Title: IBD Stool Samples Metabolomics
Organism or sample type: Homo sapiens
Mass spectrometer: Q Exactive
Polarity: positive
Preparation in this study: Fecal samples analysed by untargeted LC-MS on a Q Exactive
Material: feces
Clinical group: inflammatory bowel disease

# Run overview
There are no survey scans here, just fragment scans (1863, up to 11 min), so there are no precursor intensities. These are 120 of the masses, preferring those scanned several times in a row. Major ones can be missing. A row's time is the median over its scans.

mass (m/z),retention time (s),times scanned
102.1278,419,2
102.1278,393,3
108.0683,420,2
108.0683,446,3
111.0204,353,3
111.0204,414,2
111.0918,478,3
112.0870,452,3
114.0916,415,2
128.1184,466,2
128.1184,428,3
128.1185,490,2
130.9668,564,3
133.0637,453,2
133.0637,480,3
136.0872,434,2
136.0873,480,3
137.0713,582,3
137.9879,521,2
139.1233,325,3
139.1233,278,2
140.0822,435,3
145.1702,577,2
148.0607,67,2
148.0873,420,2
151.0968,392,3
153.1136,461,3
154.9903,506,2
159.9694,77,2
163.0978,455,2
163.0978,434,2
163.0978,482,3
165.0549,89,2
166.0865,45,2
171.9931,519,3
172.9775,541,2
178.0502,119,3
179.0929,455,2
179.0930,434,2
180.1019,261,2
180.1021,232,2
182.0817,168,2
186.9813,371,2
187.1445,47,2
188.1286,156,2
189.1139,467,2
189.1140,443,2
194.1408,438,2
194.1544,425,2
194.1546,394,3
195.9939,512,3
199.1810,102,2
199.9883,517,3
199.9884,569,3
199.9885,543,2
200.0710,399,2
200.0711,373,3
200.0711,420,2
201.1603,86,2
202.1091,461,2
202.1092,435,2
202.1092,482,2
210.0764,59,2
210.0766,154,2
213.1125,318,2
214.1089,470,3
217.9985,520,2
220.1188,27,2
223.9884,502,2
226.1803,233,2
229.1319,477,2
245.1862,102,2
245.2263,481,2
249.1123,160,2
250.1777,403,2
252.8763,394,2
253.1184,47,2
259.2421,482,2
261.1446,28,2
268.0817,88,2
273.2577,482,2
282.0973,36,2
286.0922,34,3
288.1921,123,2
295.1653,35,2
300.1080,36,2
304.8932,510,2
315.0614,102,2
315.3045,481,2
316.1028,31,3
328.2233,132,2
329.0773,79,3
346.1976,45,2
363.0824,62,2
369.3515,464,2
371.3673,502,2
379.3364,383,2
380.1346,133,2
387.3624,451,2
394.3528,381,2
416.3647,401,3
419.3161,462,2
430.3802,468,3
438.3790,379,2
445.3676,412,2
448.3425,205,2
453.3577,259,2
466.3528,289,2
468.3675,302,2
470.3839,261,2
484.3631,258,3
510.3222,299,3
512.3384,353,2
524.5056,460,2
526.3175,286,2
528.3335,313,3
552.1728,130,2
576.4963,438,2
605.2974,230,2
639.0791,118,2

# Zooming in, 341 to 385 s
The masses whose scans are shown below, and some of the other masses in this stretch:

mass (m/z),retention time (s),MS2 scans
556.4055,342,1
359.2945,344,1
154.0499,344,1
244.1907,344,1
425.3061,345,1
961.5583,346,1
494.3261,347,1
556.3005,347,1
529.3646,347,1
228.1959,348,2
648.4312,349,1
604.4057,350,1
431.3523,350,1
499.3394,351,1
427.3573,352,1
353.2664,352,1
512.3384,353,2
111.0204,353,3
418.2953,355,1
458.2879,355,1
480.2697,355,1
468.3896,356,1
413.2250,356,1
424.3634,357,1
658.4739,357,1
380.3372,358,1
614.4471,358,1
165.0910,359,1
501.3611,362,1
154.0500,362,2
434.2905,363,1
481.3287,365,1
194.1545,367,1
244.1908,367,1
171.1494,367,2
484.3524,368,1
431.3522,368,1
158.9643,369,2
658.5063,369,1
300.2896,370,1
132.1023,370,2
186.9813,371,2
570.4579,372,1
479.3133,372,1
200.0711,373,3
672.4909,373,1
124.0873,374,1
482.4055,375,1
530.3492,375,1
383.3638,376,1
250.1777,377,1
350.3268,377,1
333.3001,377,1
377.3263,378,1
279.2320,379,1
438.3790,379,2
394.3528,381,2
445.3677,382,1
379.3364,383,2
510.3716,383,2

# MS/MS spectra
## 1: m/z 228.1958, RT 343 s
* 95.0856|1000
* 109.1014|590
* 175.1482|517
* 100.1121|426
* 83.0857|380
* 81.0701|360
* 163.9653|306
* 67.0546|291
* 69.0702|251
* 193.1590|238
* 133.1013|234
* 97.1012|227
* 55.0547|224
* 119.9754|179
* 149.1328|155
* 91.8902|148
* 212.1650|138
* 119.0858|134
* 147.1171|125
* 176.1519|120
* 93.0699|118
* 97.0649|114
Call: Composition C13H26NO2+; not identified further.
Peak formulas, by exact mass: m/z 55.0547 C4H7+; m/z 67.0546 C5H7+; m/z 69.0702 C5H9+; m/z 81.0701 C6H9+; m/z 83.0857 C6H11+; m/z 93.0699 C7H9+; m/z 95.0856 C7H11+; m/z 97.0649 C6H9O+; m/z 97.1012 C7H13+; m/z 100.1121 C6H14N+; m/z 109.1014 C8H13+; m/z 119.0858 C9H11+; m/z 133.1013 C10H13+; m/z 147.1171 C11H15+; m/z 149.1328 C11H17+; m/z 175.1482 C13H19+; m/z 193.1590 C13H21O+; m/z 212.1650 C12H22NO2+

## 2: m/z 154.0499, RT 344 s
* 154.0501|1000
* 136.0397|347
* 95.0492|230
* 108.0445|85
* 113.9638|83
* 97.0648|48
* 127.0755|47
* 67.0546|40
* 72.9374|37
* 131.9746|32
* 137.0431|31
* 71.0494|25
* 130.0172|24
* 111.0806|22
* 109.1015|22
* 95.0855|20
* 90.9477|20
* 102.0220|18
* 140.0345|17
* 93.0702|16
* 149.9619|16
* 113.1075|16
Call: C7H8NO3+; most likely C7H7NO3 as [M+H]+. No structure assigned.
Peak formulas, by exact mass: m/z 67.0546 C5H7+; m/z 71.0494 C4H7O+; m/z 95.0492 C6H7O+; m/z 108.0445 C6H6NO+; m/z 136.0397 C7H6NO2+; m/z 140.0345 C6H6NO3+; m/z 154.0501 C7H8NO3+ precursor
Structure candidates for C7H7NO3 [M+H]+, most likely first: 5-Aminosalicylic acid, Nc1ccc(O)c(C(=O)O)c1: 17%; Iso-maleimycin, O=C1NC(=O)C2=C1CC(O)C2: 11%; 2-Amino-5-hydroxybenzoic acid, Nc1ccc(O)cc1C(=O)O: 9%; something else: 63%

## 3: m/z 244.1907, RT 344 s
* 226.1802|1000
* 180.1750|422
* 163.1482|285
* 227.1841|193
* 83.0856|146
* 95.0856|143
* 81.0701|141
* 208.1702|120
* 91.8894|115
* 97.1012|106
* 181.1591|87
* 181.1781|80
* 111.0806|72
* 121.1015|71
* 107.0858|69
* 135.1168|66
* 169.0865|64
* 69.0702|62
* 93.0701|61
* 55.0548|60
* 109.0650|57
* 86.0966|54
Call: C13H26NO3+; most likely C13H25NO3 as [M+H]+. No structure assigned. Class: Fatty Acyls.
Peak formulas, by exact mass: m/z 55.0548 C4H7+; m/z 69.0702 C5H9+; m/z 81.0701 C6H9+; m/z 83.0856 C6H11+; m/z 86.0966 C5H12N+; m/z 93.0701 C7H9+; m/z 95.0856 C7H11+; m/z 97.1012 C7H13+; m/z 107.0858 C8H11+; m/z 109.0650 C7H9O+; m/z 111.0806 C7H11O+; m/z 121.1015 C9H13+; m/z 135.1168 C10H15+; m/z 163.1482 C12H19+; m/z 180.1750 C12H22N+; m/z 181.1591 C12H21O+; m/z 208.1702 C13H22NO+; m/z 226.1802 C13H24NO2+
Structure candidates for C13H25NO3 [M+H]+, most likely first: 13-amino-13-oxotridecanoic acid, NC(=O)CCCCCCCCCCCC(=O)O (in silico): 21%; something else: 79%

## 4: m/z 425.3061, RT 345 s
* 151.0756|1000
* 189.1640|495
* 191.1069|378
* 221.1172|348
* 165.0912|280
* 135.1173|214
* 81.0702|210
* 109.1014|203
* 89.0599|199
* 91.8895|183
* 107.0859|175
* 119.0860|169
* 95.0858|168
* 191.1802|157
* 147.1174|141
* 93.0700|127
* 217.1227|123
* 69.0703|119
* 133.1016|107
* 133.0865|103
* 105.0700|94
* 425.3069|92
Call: Best ion formula, uncertain: C28H41O3+.
Peak formulas, by exact mass: m/z 69.0703 C5H9+; m/z 81.0702 C6H9+; m/z 93.0700 C7H9+; m/z 95.0858 C7H11+; m/z 105.0700 C8H9+; m/z 107.0859 C8H11+; m/z 109.1014 C8H13+; m/z 119.0860 C9H11+; m/z 133.1016 C10H13+; m/z 135.1173 C10H15+; m/z 147.1174 C11H15+; m/z 151.0756 C9H11O2+; m/z 165.0912 C10H13O2+; m/z 189.1640 C14H21+; m/z 191.1069 C12H15O2+; m/z 191.1802 C14H23+; m/z 217.1227 C14H17O2+; m/z 221.1172 C13H17O3+; m/z 425.3069 C28H41O3+ precursor

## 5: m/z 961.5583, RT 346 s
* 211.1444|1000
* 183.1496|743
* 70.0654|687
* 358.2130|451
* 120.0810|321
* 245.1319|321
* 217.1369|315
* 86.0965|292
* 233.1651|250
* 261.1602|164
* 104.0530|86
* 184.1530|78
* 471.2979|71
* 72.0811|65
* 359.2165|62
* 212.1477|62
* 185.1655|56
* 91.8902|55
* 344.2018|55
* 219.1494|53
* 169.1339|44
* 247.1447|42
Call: C51H77N8O8S+; most likely C51H76N8O8S as [M+H]+. No structure assigned. Class: Carboxylic acids and derivatives.
Peak formulas, by exact mass: m/z 70.0654 C4H8N+; m/z 72.0811 C4H10N+; m/z 86.0965 C5H12N+; m/z 104.0530 C4H10NS+; m/z 120.0810 C8H10N+; m/z 169.1339 C9H17N2O+; m/z 183.1496 C10H19N2O+; m/z 185.1655 C10H21N2O+; m/z 217.1369 C10H21N2OS+; m/z 219.1494 C13H19N2O+; m/z 233.1651 C14H21N2O+

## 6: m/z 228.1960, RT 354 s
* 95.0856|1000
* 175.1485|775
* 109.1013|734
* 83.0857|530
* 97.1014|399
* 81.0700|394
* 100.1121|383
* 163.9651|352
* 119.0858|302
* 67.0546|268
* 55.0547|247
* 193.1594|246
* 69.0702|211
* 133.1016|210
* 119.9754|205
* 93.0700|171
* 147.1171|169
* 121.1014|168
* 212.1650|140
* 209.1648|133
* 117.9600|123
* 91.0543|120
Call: Composition C13H26NO2+; not identified further. Class: Fatty Acyls.
Peak formulas, by exact mass: m/z 55.0547 C4H7+; m/z 67.0546 C5H7+; m/z 69.0702 C5H9+; m/z 81.0700 C6H9+; m/z 83.0857 C6H11+; m/z 91.0543 C7H7+; m/z 93.0700 C7H9+; m/z 95.0856 C7H11+; m/z 97.1014 C7H13+; m/z 100.1121 C6H14N+; m/z 109.1013 C8H13+; m/z 119.0858 C9H11+; m/z 121.1014 C9H13+; m/z 133.1016 C10H13+; m/z 147.1171 C11H15+; m/z 175.1485 C13H19+; m/z 193.1594 C13H21O+; m/z 212.1650 C12H22NO2+

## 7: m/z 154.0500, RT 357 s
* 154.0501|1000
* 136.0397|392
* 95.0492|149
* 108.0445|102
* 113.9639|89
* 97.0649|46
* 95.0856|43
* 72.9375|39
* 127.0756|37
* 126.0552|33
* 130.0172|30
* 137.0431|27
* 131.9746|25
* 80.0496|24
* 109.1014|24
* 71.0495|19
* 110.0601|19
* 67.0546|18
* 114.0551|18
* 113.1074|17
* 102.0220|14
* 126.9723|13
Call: C7H8NO3+; most likely C7H7NO3 as [M+H]+. No structure assigned.
Peak formulas, by exact mass: m/z 67.0546 C5H7+; m/z 71.0495 C4H7O+; m/z 80.0496 C5H6N+; m/z 95.0492 C6H7O+; m/z 108.0445 C6H6NO+; m/z 110.0601 C6H8NO+; m/z 126.0552 C6H8NO2+; m/z 136.0397 C7H6NO2+; m/z 154.0501 C7H8NO3+ precursor
Structure candidates for C7H7NO3 [M+H]+, most likely first: 5-Aminosalicylic acid, Nc1ccc(O)c(C(=O)O)c1: 17%; Iso-maleimycin, O=C1NC(=O)C2=C1CC(O)C2: 11%; 2-Amino-5-hydroxybenzoic acid, Nc1ccc(O)cc1C(=O)O: 9%; something else: 63%

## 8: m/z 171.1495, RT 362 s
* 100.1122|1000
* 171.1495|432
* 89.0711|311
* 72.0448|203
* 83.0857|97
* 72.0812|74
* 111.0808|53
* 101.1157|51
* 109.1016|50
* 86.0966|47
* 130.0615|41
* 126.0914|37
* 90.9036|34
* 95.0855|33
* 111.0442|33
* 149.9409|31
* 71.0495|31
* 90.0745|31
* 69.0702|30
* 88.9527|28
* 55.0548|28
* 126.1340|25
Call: C9H19N2O+; most likely C9H18N2O as [M+H]+. No structure assigned.
Peak formulas, by exact mass: m/z 72.0448 C3H6NO+; m/z 72.0812 C4H10N+; m/z 83.0857 C6H11+; m/z 86.0966 C5H12N+; m/z 89.0711 C3H9N2O+; m/z 100.1122 C6H14N+; m/z 109.1016 C8H13+; m/z 111.0808 C7H11O+; m/z 171.1495 C9H19N2O+ precursor
Structure candidates for C9H18N2O [M+H]+, most likely first: 3-amino-N-cyclohexylpropanamide, NCCC(=O)NC1CCCCC1: 4%; 1-Cyclohexyl-3-ethylurea, CCNC(=O)NC1CCCCC1: 4%; 2-amino-N-cyclohexylpropanamide, CC(N)C(=O)NC1CCCCC1: 3%; something else: 89%

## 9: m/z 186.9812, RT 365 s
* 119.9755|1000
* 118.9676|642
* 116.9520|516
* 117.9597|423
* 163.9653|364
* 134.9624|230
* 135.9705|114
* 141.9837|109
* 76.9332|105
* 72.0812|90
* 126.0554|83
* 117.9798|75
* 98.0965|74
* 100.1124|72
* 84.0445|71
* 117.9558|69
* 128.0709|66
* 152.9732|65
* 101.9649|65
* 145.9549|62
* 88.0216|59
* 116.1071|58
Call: Reads as inorganic or metal-containing ion.

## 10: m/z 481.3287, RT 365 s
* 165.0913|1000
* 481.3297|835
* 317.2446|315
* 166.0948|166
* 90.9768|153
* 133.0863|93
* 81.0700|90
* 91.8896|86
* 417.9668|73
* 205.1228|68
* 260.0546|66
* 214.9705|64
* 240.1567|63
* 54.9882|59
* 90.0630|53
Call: Best ion formula, uncertain: C29H46NaO4+. Another ion of the same compound would help confirm this.
Peak formulas, by exact mass: m/z 81.0700 C6H9+; m/z 165.0913 C10H13O2+; m/z 205.1228 C13H17O2+; m/z 317.2446 C19H34NaO2+; m/z 481.3297 C29H46NaO4+ precursor

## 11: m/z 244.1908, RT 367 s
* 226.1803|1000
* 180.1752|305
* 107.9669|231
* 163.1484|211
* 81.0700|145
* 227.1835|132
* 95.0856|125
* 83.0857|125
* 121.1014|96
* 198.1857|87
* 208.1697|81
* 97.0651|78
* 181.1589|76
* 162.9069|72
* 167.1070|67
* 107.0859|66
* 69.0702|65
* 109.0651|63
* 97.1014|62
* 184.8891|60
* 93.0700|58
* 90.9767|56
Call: C13H26NO3+; most likely C13H25NO3 as [M+H]+. No structure assigned. Class: Fatty Acyls.
Peak formulas, by exact mass: m/z 69.0702 C5H9+; m/z 81.0700 C6H9+; m/z 83.0857 C6H11+; m/z 93.0700 C7H9+; m/z 95.0856 C7H11+; m/z 97.0651 C6H9O+; m/z 97.1014 C7H13+; m/z 107.0859 C8H11+; m/z 109.0651 C7H9O+; m/z 121.1014 C9H13+; m/z 163.1484 C12H19+; m/z 167.1070 C10H15O2+; m/z 180.1752 C12H22N+; m/z 181.1589 C12H21O+; m/z 198.1857 C12H24NO+; m/z 208.1697 C13H22NO+; m/z 226.1803 C13H24NO2+
Structure candidates for C13H25NO3 [M+H]+, most likely first: 13-amino-13-oxotridecanoic acid, NC(=O)CCCCCCCCCCCC(=O)O (in silico): 13%; N-Undecanoylglycine, CCCCCCCCCCC(=O)NCC(=O)O: 5%; something else: 82%

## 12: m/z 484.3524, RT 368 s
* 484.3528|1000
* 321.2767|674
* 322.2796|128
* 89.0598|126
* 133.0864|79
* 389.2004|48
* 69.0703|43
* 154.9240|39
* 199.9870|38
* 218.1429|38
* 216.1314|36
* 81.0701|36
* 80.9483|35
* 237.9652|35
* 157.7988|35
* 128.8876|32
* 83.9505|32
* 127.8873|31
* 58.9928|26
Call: Small ions: 133.0864 C6H13O3+, 89.0598 C4H9O2+, 81.0701 C6H9+, 69.0703 C5H9+. Commonly read as 89.0598 (polyethylene glycol unit), though other structures fit.

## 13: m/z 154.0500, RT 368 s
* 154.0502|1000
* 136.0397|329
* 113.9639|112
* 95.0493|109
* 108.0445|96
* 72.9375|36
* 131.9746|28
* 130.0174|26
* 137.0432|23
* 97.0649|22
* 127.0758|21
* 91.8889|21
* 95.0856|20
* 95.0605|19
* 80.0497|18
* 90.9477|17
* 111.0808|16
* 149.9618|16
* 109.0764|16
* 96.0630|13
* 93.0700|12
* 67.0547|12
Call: C7H8NO3+; most likely C7H7NO3 as [M+H]+. No structure assigned.
Peak formulas, by exact mass: m/z 80.0497 C5H6N+; m/z 95.0493 C6H7O+; m/z 108.0445 C6H6NO+; m/z 136.0397 C7H6NO2+; m/z 154.0502 C7H8NO3+ precursor
Structure candidates for C7H7NO3 [M+H]+, most likely first: 5-Aminosalicylic acid, Nc1ccc(O)c(C(=O)O)c1: 17%; Iso-maleimycin, O=C1NC(=O)C2=C1CC(O)C2: 11%; 2-Amino-5-hydroxybenzoic acid, Nc1ccc(O)cc1C(=O)O: 9%; something else: 63%

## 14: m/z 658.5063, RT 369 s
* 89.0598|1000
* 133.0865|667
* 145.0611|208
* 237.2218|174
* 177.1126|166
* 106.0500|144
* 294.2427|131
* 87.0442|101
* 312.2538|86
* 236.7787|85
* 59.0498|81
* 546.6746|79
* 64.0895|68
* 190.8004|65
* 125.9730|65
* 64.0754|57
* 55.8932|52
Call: C33H72NO11+; most likely C33H68O11 as [M+NH4]+. No structure assigned. Class: Organooxygen compounds.
Peak formulas, by exact mass: m/z 59.0498 C3H7O+; m/z 87.0442 C4H7O2+; m/z 89.0598 C4H9O2+; m/z 133.0865 C6H13O3+; m/z 177.1126 C8H17O4+; m/z 237.2218 C16H29O+; m/z 294.2427 C18H32NO2+; m/z 312.2538 C18H34NO3+
Structure candidates for C33H68O11 [M+NH4]+, most likely first: C13-Alcohol-10-ethoxylate, CCCCCCCCCCCCCOCCOCCOCCOCCOCCOCCOCCOCCOCCOCCO: 22%; CCCCCCCCCCCC(C)OCCOCCOCCOCCOCCOCCOCCOCCOCCOCCO: 20%; CC(C)CCCCCCCCCCOCCOCCOCCOCCOCCOCCOCCOCCOCCOCCO: 5%; something else: 53%

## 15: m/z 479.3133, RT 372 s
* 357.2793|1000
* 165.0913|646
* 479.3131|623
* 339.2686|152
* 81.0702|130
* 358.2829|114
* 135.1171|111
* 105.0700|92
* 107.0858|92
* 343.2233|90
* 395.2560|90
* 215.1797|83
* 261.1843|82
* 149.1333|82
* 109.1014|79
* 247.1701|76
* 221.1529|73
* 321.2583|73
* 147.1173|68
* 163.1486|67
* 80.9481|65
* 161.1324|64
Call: Formula candidates: C26H43N2O6+, score 0.14. Small ions: 163.1486 C12H19+, 161.1324 C12H17+, 149.1333 C11H17+, 147.1173 C11H15+, 135.1171 C10H15+, 109.1014 C8H13+, 107.0858 C8H11+, 105.0700 C8H9+, 81.0702 C6H9+.

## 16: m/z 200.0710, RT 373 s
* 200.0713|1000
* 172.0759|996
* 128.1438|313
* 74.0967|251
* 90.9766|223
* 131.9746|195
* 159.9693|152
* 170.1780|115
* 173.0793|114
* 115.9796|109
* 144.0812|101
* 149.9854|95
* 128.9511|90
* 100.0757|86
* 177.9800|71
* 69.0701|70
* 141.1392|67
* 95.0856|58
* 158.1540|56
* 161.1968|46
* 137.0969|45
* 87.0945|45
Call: Losses from the precursor: CO to 172.0759. Small ions: 144.0812 C10H10N+.

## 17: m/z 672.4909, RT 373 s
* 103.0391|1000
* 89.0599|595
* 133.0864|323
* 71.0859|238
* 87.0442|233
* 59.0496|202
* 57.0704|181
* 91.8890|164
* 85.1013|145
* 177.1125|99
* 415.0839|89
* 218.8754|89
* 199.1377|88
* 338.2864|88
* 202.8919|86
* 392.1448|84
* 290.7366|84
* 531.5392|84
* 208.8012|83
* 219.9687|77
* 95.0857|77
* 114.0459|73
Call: C33H70NO12+; most likely C33H66O12 as [M+NH4]+. No structure assigned. Class: Carboxylic acids and derivatives.
Peak formulas, by exact mass: m/z 57.0704 C4H9+; m/z 59.0496 C3H7O+; m/z 71.0859 C5H11+; m/z 85.1013 C6H13+; m/z 87.0442 C4H7O2+; m/z 89.0599 C4H9O2+; m/z 95.0857 C7H11+; m/z 103.0391 C4H7O3+; m/z 133.0864 C6H13O3+; m/z 177.1125 C8H17O4+
Structure candidates for C33H66O12 [M+NH4]+, most likely first: CCCCCCCCCCCCCOCCOCCOCCOCCOCCOCCOCCOCCOCCOCC(=O)O: 52%; something else: 48%

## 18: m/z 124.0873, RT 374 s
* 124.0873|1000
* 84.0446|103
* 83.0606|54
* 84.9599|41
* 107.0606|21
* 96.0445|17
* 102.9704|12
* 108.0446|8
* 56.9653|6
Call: Best ion formula, uncertain: C6H10N3+. This spectrum alone may not be enough to confirm it.

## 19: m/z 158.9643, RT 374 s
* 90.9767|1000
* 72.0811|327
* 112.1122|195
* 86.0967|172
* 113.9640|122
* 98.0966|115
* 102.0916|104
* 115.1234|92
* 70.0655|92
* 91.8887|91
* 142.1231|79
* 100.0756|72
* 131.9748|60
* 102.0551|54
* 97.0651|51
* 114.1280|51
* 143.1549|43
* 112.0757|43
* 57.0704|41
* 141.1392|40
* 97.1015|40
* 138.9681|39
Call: Unassigned.

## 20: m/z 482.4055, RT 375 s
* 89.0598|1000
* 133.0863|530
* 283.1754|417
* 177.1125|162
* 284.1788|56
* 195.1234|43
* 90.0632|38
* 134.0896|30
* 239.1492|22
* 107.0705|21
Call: C25H56NO7+; most likely C25H52O7 as [M+NH4]+. No structure assigned. Class: Organooxygen compounds.
Peak formulas, by exact mass: m/z 195.1234 C8H19O5+; m/z 283.1754 C12H27O7+
Structure candidates for C25H52O7 [M+NH4]+, most likely first: CCCCCCCCCCCCCOCCOCCOCCOCCOCCOCCO: 27%; CCCCCCCCCCCC(C)OCCOCCOCCOCCOCCOCCO (in silico): 8%; something else: 65%

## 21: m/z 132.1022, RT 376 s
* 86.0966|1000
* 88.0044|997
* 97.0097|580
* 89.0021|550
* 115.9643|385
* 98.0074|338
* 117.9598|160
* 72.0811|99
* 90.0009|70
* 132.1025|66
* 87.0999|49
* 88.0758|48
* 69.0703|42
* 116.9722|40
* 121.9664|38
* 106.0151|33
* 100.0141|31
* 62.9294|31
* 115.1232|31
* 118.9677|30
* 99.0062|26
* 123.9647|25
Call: Tentatively Leucine, CC(C)CC(N)C(=O)O or a related isomer (C6H13NO2, [M+H]+). Some main peaks are unassigned, so the spectrum may be mixed.

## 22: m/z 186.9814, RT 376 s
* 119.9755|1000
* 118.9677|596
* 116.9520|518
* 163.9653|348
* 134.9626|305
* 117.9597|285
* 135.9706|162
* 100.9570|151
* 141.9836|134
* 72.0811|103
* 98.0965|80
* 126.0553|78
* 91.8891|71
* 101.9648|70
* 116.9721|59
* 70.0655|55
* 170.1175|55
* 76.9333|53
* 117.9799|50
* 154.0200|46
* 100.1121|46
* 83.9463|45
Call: Reads as inorganic or metal-containing ion.

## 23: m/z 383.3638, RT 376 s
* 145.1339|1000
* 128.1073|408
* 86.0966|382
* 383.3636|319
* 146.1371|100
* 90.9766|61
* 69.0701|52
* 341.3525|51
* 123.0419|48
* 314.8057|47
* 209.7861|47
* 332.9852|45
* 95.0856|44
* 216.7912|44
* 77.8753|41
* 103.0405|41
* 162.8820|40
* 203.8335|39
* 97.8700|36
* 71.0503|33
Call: C23H47N2O2+; most likely C23H46N2O2 as [M+H]+. No structure assigned.
Peak formulas, by exact mass: m/z 69.0701 C5H9+; m/z 86.0966 C5H12N+; m/z 95.0856 C7H11+; m/z 128.1073 C7H14NO+; m/z 145.1339 C7H17N2O+; m/z 341.3525 C21H45N2O+; m/z 383.3636 C23H47N2O2+ precursor
Structure candidates for C23H46N2O2 [M+H]+, most likely first: CCCCCCCCCCCCCCCC(=O)NCCCCCNC(C)=O (in silico): 19%; something else: 81%

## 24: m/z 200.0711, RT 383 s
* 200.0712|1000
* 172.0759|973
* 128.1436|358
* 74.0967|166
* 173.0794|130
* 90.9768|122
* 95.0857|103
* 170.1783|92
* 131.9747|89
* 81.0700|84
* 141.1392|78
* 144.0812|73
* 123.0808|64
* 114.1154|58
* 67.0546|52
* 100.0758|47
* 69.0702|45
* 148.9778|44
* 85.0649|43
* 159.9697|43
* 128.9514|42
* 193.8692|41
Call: Losses from the precursor: CO to 172.0759. Small ions: 144.0812 C10H10N+, 123.0808 C8H11O+, 67.0546 C5H7+.

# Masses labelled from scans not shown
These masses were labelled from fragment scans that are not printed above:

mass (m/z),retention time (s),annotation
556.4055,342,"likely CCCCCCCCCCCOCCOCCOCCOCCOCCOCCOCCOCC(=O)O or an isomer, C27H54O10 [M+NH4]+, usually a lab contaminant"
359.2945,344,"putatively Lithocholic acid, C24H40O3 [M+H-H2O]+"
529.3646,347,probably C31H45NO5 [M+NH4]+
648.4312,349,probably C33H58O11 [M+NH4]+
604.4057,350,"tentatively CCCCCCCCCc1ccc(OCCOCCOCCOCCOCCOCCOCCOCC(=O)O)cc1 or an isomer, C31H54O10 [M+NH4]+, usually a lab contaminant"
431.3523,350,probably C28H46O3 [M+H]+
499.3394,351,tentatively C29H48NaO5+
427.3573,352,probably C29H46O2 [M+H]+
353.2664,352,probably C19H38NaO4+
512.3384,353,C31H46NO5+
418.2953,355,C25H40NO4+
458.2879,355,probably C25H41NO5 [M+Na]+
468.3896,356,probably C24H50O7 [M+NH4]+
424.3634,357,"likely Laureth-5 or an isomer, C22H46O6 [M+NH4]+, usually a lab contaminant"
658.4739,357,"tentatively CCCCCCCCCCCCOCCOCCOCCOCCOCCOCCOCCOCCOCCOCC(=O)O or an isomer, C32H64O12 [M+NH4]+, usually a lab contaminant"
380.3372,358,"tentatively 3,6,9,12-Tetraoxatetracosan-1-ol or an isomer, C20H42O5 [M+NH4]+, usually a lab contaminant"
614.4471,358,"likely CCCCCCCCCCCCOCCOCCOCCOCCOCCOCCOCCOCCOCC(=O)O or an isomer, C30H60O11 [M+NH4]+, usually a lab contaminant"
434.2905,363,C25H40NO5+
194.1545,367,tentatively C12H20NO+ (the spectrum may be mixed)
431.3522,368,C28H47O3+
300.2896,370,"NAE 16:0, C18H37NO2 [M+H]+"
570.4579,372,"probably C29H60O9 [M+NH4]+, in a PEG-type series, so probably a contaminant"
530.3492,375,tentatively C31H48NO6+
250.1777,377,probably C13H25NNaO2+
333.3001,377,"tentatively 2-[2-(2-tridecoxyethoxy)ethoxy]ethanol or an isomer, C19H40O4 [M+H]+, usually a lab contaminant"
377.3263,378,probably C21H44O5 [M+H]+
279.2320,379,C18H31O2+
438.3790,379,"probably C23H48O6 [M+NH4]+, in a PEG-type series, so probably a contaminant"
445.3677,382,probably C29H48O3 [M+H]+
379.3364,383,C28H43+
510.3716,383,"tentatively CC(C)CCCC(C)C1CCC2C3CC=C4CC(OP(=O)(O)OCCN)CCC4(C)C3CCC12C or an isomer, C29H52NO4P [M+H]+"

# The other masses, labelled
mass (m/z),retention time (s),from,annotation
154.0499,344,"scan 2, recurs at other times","probably C7H7NO3 [M+H]+ (perhaps background, or a peak's tail)"
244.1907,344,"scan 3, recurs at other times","probably C13H25NO3 [M+H]+ (perhaps background, or a peak's tail)"
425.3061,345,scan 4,tentatively C28H41O3+
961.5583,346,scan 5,probably C51H76N8O8S [M+H]+
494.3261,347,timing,probably [M+H-H2O]+ of the molecule that gives 529.3646 (C31H45NO5)
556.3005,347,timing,probably [M+2Na-H]+ of the molecule that gives 529.3646 (C31H45NO5)
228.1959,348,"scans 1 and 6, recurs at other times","C13H26NO2+ (perhaps background, or a peak's tail)"
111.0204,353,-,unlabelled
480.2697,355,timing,probably [M+2Na-H]+ of the molecule that gives 458.2879 (C25H41NO5)
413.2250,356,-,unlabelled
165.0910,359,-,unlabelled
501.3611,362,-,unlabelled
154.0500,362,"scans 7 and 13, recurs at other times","probably C7H7NO3 [M+H]+ (perhaps background, or a peak's tail)"
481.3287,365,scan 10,tentatively C29H46NaO4+
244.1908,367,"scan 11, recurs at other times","probably C13H25NO3 [M+H]+ (perhaps background, or a peak's tail)"
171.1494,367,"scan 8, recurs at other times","probably C9H18N2O [M+H]+ (perhaps background, or a peak's tail)"
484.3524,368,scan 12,unlabelled
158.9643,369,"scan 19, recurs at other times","unlabelled (perhaps background, or a peak's tail)"
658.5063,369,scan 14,probably C33H68O11 [M+NH4]+
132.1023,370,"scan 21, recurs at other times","tentatively Leucine or an isomer, C6H13NO2 [M+H]+ (the spectrum may be mixed) (perhaps background, or a peak's tail)"
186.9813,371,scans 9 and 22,probably an inorganic or metal-containing ion
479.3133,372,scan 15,unlabelled
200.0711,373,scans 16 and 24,unlabelled
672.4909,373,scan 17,probably C33H66O12 [M+NH4]+
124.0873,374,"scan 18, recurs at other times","tentatively C6H10N3+ (perhaps background, or a peak's tail)"
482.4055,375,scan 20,"probably C25H52O7 [M+NH4]+, in a PEG-type series, so probably a contaminant"
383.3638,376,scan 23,probably C23H46N2O2 [M+H]+
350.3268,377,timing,"probably [M+NH4]+ of the molecule that gives 333.3001 (tentatively 2-[2-(2-tridecoxyethoxy)ethoxy]ethanol or an isomer), usually a lab contaminant"
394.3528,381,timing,probably [M+NH4]+ of the molecule that gives 377.3263 (C21H44O5)

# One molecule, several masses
- At 347 s, 3 masses probably come from one molecule, C31H45NO5: 529.3646 [M+NH4]+, 494.3261 [M+H-H2O]+ and 556.3005 [M+2Na-H]+.
- At 355 s, 2 masses probably come from one molecule, C25H41NO5: 458.2879 [M+Na]+ and 480.2697 [M+2Na-H]+.
- At 377 s, 2 masses probably come from one molecule, tentatively 2-[2-(2-tridecoxyethoxy)ethoxy]ethanol or an isomer (C19H40O4), usually a lab contaminant: 333.3001 [M+H]+ and 350.3268 [M+NH4]+.
- At 378 s, 2 masses probably come from one molecule, C21H44O5: 377.3263 [M+H]+ and 394.3528 [M+NH4]+.